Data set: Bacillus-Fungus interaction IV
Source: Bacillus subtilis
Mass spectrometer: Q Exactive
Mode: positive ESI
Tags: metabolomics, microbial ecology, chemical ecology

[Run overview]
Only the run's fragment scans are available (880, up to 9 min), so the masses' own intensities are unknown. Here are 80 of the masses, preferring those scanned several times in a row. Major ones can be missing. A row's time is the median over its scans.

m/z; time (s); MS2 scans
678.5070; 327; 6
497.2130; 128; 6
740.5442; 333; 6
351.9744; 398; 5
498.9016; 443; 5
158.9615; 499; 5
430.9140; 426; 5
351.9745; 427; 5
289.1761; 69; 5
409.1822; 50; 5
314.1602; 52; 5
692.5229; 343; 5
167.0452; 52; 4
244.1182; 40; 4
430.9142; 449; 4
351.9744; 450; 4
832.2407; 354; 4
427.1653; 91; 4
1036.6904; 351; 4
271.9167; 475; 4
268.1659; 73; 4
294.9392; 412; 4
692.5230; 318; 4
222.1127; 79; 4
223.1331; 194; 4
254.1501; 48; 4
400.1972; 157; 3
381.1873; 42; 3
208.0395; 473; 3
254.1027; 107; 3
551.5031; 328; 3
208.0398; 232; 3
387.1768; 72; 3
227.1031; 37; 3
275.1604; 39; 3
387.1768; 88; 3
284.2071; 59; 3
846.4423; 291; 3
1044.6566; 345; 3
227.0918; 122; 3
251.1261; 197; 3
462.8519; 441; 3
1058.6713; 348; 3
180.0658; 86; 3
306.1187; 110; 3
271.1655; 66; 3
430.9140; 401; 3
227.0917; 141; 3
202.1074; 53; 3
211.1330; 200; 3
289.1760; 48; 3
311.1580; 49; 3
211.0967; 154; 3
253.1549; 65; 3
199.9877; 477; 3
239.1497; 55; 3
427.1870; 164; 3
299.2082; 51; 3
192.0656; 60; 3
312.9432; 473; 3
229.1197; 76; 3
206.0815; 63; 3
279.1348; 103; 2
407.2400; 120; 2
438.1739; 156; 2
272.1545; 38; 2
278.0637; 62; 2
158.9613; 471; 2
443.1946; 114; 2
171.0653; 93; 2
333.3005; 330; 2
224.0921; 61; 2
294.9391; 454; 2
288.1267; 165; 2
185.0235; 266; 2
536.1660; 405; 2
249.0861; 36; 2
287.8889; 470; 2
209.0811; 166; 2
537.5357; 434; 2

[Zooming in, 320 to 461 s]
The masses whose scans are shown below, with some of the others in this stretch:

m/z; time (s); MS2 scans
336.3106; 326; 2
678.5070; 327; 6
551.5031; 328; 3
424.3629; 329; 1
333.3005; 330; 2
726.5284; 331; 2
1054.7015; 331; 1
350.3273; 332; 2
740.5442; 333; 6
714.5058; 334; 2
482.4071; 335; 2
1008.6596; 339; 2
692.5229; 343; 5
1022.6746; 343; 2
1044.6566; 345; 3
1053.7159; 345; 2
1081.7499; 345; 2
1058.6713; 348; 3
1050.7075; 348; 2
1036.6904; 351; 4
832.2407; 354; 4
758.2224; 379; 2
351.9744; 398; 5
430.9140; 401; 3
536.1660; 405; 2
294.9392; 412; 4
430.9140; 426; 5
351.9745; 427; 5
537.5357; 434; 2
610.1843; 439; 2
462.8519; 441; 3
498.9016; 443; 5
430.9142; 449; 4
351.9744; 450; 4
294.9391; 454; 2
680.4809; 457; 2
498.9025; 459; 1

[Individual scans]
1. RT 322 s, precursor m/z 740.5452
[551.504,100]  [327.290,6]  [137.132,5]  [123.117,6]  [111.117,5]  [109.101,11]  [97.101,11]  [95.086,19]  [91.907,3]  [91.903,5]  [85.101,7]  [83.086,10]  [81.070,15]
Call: Fragments are those of a phosphatidylglycerol (or its isomer BMP). Mass fits PG 32:0, C38H75O10P, as [M+NH4]+.
Peak formulas, by exact mass: 81.070: C6H9+ | 83.086: C6H11+ | 85.101: C6H13+ | 95.086: C7H11+ | 97.101: C7H13+ | 109.101: C8H13+ | 111.117: C8H15+ | 123.117: C9H15+ | 137.132: C10H17+ | 327.290: C20H39O3+ | 551.504: C35H67O4+

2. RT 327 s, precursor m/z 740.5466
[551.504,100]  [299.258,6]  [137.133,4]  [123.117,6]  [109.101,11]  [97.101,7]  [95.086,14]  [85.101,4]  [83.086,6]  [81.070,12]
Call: phosphatidylglycerol (or its isomer BMP); PG 32:0; C38H75O10P; [M+NH4]+.
Peak formulas, by exact mass: 81.070: C6H9+ | 83.086: C6H11+ | 85.101: C6H13+ | 95.086: C7H11+ | 97.101: C7H13+ | 109.101: C8H13+ | 123.117: C9H15+ | 299.258: C18H35O3+ | 551.504: C35H67O4+

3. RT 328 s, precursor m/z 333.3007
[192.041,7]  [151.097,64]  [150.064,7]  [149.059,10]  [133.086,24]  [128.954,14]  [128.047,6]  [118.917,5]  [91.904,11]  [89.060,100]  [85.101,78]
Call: [M+H]+ of C19H40O4; a weak lead is 2-[2-(2-tridecoxyethoxy)ethoxy]ethanol, CCCCCCCCCCCCCOCCOCCOCCO or something close to it.
Peak formulas, by exact mass: 85.101: C6H13+ | 151.097: C6H15O4+

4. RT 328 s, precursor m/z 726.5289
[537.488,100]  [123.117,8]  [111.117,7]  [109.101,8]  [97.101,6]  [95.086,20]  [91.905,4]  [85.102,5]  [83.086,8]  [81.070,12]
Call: [M+NH4]+ of PG 31:0, C37H73O10P (rule-based lipid annotation). Sum composition; the individual chains are not resolved.
Peak formulas, by exact mass: 81.070: C6H9+ | 83.086: C6H11+ | 85.102: C6H13+ | 95.086: C7H11+ | 97.101: C7H13+ | 109.101: C8H13+ | 111.117: C8H15+ | 123.117: C9H15+ | 537.488: C34H65O4+

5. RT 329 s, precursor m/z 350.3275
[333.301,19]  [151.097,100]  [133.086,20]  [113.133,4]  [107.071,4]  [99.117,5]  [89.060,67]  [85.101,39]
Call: Comes out with scan 3, and together they fit one molecule, C19H40O4, as [M+H]+ there and [M+NH4]+ here. [M+NH4]+ of C19H40O4; a weak lead is 2-[2-(2-tridecoxyethoxy)ethoxy]ethanol, CCCCCCCCCCCCCOCCOCCOCCO or something close to it.
Peak formulas, by exact mass: 85.101: C6H13+ | 99.117: C7H15+ | 107.071: C4H11O3+ | 151.097: C6H15O4+ | 333.301: C19H41O4+ (loss of NH3)

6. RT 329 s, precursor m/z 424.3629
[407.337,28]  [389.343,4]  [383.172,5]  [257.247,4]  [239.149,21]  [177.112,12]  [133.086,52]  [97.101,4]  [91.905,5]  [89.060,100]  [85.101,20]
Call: Likely Laureth-5, CCCCCCCCCCCCOCCOCCOCCOCCOCCO or a close isomer (C22H46O6, [M+NH4]+).
Peak formulas, by exact mass: 85.101: C6H13+ | 97.101: C7H13+ | 239.149: C10H23O6+ | 407.337: C22H47O6+ (loss of NH3)

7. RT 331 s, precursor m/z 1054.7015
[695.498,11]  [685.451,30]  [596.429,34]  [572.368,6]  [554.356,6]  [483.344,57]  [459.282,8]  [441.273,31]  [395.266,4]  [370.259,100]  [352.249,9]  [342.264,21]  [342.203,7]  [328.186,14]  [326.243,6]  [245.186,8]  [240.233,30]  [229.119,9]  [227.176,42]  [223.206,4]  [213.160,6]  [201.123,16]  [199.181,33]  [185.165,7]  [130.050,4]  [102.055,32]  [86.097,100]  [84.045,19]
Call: [M+H]+ of C53H95N7O14; a weak lead is CCC(C)CCCCCCCCC(O)CC(=O)NC(CCC(=O)O)C(=O)NC(CC(C)C)C(=O)NC(CC(C)C)C(=O)NC(C(=O)NC(CC(=O)O)C(=O)NC(CC(C)C)C(=O)NC(CC(C)C)C(=O)O)C(C)C or something close to it.
Chance of each structure for C53H95N7O14 [M+H]+: CCC(C)CCCCCCCCC(O)CC(=O)NC(CCC(=O)O)C(=O)NC(CC(C)C)C(=O)NC(CC(C)C)C(=O)NC(C(=O)NC(CC(=O)O)C(=O)NC(CC(C)C)C(=O)NC(CC(C)C)C(=O)O)C(C)C 19% | CC(C)CCCCCCCCCC(O)CC(=O)NC(CCC(=O)O)C(=O)NC(CC(C)C)C(=O)NC(CC(C)C)C(=O)NC(C(=O)NC(CC(=O)O)C(=O)NC(CC(C)C)C(=O)NC(CC(C)C)C(=O)O)C(C)C 12% | Gageostatin B, CCC(C)CC(C)CCCCCC(O)CC(=O)NC(CCC(=O)O)C(=O)NC(CC(C)C)C(=O)NC(CC(C)C)C(=O)NC(C(=O)NC(CC(=O)O)C(=O)NC(CC(C)C)C(=O)NC(CC(C)C)C(=O)O)C(C)C 5% | something else 64%
Peak formulas, by exact mass: 84.045: C4H6NO+ | 86.097: C5H12N+ | 102.055: C4H8NO2+ | 130.050: C5H8NO3+ | 185.165: C10H21N2O+ | 199.181: C11H23N2O+ | 201.123: C9H17N2O3+ | 213.160: C11H21N2O2+ | 227.176: C12H23N2O2+ | 240.233: C15H30NO+ | 245.186: C12H25N2O3+ | 326.243: C17H32N3O3+ | 342.203: C16H28N3O5+ | 342.264: C19H36NO4+

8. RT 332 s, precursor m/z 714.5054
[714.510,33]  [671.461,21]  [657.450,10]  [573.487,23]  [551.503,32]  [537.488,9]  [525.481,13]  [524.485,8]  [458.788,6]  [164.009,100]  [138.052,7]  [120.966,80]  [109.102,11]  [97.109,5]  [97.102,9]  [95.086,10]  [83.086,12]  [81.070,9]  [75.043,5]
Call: Likely formula C37H74NO8P ([M+Na]+, ion C37H74NNaO8P+).
Peak formulas, by exact mass: 81.070: C6H9+ | 83.086: C6H11+ | 95.086: C7H11+ | 97.102: C7H13+ | 109.102: C8H13+ | 138.052: C5H9NNaO2+ | 164.009: C2H8NNaO4P+ | 524.485: C36H62NO+ | 537.488: C34H65O4+ | 573.487: C35H66NaO4+ | 671.461: C35H69NaO8P+ (loss of C2H5N) | 714.510: C37H74NNaO8P+ (precursor)

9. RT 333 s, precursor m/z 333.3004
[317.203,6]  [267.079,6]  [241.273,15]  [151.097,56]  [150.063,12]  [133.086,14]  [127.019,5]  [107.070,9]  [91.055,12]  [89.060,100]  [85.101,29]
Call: Ion formula C19H41O4+; adduct and structure open.
Peak formulas, by exact mass: 85.101: C6H13+ | 91.055: C7H7+ | 107.070: C4H11O3+ | 151.097: C6H15O4+

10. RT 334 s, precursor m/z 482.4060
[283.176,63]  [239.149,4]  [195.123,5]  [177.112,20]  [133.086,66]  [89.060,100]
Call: Likely formula C25H52O7 ([M+NH4]+, ion C25H56NO7+).
Chance of each structure for C25H52O7 [M+NH4]+: CCCCCCCCCCCCCOCCOCCOCCOCCOCCOCCO 27% | CCCCCCCCCCCC(C)OCCOCCOCCOCCOCCOCCO (in silico) 8% | something else 65%
Peak formulas, by exact mass: 195.123: C8H19O5+ | 283.176: C12H27O7+

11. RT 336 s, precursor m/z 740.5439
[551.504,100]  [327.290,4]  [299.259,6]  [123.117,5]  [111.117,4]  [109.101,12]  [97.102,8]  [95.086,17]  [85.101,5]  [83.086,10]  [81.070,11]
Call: PG 32:0, C38H75O10P, [M+NH4]+; phosphatidylglycerol (or its isomer BMP) by its class-specific fragments. Sum composition; the individual chains are not resolved.
Peak formulas, by exact mass: 81.070: C6H9+ | 83.086: C6H11+ | 85.101: C6H13+ | 95.086: C7H11+ | 97.102: C7H13+ | 109.101: C8H13+ | 123.117: C9H15+ | 299.259: C18H35O3+ | 551.504: C35H67O4+

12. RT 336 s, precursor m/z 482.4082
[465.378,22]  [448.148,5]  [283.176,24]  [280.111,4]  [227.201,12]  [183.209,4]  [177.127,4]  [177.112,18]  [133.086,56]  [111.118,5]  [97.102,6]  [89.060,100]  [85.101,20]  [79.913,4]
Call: Likely formula C25H52O7 ([M+NH4]+, ion C25H56NO7+). Likely class: Organooxygen compounds.
Peak formulas, by exact mass: 85.101: C6H13+ | 97.102: C7H13+ | 111.118: C8H15+ | 177.127: C12H17O+ | 227.201: C14H27O2+ | 283.176: C12H27O7+ | 465.378: C25H53O7+ (loss of NH3)

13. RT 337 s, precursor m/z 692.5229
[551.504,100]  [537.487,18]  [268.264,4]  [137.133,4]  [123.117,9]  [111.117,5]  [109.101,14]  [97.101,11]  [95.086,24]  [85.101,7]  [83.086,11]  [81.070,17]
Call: Level 3: PE 32:0 | C37H74NO8P | [M+H]+.
Peak formulas, by exact mass: 81.070: C6H9+ | 83.086: C6H11+ | 85.101: C6H13+ | 95.086: C7H11+ | 97.101: C7H13+ | 109.101: C8H13+ | 111.117: C8H15+ | 123.117: C9H15+ | 137.133: C10H17+ | 268.264: C17H34NO+ | 537.487: C34H65O4+ | 551.504: C35H67O4+

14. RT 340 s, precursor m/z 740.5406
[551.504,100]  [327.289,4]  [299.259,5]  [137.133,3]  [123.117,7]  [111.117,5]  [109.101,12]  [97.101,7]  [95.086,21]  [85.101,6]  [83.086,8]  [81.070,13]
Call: [M+NH4]+ of PG 32:0, C38H75O10P (rule-based lipid annotation). Only the total of carbons and double bonds is known.
Peak formulas, by exact mass: 81.070: C6H9+ | 83.086: C6H11+ | 85.101: C6H13+ | 95.086: C7H11+ | 97.101: C7H13+ | 109.101: C8H13+ | 111.117: C8H15+ | 123.117: C9H15+ | 299.259: C18H35O3+ | 551.504: C35H67O4+

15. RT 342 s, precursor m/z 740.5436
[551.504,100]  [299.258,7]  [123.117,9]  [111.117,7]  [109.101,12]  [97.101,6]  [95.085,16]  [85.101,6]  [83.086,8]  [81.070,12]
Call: Lipid: PG 32:0 (C38H75O10P, [M+NH4]+).
Peak formulas, by exact mass: 81.070: C6H9+ | 83.086: C6H11+ | 85.101: C6H13+ | 95.085: C7H11+ | 97.101: C7H13+ | 109.101: C8H13+ | 111.117: C8H15+ | 123.117: C9H15+ | 299.258: C18H35O3+ | 551.504: C35H67O4+

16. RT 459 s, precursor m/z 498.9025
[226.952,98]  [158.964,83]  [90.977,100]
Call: Likely salt cluster ion.

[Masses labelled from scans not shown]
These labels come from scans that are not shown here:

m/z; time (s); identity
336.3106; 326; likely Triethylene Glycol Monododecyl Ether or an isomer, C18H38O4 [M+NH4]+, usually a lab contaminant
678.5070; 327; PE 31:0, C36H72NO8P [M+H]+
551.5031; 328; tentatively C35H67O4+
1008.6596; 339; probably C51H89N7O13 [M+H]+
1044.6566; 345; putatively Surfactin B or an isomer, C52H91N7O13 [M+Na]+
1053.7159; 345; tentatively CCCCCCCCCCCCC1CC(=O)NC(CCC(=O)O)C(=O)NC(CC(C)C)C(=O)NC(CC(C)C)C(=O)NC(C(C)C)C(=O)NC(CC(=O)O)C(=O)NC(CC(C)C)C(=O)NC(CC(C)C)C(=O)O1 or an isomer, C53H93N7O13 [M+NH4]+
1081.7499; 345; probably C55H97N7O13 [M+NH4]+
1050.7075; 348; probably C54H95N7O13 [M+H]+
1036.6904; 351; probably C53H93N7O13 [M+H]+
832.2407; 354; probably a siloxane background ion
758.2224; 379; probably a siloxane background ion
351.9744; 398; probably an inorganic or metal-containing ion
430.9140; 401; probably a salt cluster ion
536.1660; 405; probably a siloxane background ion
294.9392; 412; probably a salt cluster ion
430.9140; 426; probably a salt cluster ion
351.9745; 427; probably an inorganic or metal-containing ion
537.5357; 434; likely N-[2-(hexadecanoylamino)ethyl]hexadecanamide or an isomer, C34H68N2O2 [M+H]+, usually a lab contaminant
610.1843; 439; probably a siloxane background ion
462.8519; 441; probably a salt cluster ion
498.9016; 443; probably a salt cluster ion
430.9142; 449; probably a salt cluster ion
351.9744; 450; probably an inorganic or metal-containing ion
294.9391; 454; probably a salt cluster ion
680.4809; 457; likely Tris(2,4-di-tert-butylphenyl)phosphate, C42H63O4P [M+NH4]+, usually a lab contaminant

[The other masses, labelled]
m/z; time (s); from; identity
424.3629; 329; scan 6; likely Laureth-5 or an isomer, C22H46O6 [M+NH4]+, usually a lab contaminant
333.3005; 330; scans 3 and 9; tentatively 2-[2-(2-tridecoxyethoxy)ethoxy]ethanol or an isomer, C19H40O4 [M+H]+, usually a lab contaminant
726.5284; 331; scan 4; PG 31:0 or its isomer BMP, C37H73O10P [M+NH4]+
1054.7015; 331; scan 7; tentatively CCC(C)CCCCCCCCC(O)CC(=O)NC(CCC(=O)O)C(=O)NC(CC(C)C)C(=O)NC(CC(C)C)C(=O)NC(C(=O)NC(CC(=O)O)C(=O)NC(CC(C)C)C(=O)NC(CC(C)C)C(=O)O)C(C)C or an isomer, C53H95N7O14 [M+H]+
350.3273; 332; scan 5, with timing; probably [M+NH4]+ of the molecule that gives 333.3005 (tentatively 2-[2-(2-tridecoxyethoxy)ethoxy]ethanol or an isomer), usually a lab contaminant
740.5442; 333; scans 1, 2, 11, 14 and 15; PG 32:0 or its isomer BMP, C38H75O10P [M+NH4]+
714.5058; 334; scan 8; probably C37H74NO8P [M+Na]+
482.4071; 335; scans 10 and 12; probably C25H52O7 [M+NH4]+, in a PEG-type series, so probably a contaminant
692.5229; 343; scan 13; PE 32:0, C37H74NO8P [M+H]+
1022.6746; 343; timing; probably [M+H]+ of the molecule that gives 1044.6566 (putatively Surfactin B or an isomer)
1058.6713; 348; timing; probably [M+Na]+ of the molecule that gives 1053.7159 (C53H93N7O13)
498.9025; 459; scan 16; probably a salt cluster ion

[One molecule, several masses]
- At 330 s, 2 masses probably come from one molecule, tentatively 2-[2-(2-tridecoxyethoxy)ethoxy]ethanol or an isomer (C19H40O4), usually a lab contaminant: 333.3005 [M+H]+ and 350.3273 [M+NH4]+.
- At 345 s, 2 masses probably come from one molecule, putatively Surfactin B or an isomer (C52H91N7O13): 1044.6566 [M+Na]+ and 1022.6746 [M+H]+.
- At 345 s, 2 masses probably come from one molecule, tentatively CCCCCCCCCCCCC1CC(=O)NC(CCC(=O)O)C(=O)NC(CC(C)C)C(=O)NC(CC(C)C)C(=O)NC(C(C)C)C(=O)NC(CC(=O)O)C(=O)NC(CC(C)C)C(=O)NC(CC(C)C)C(=O)O1 or an isomer (C53H93N7O13): 1053.7159 [M+NH4]+ and 1058.6713 [M+Na]+.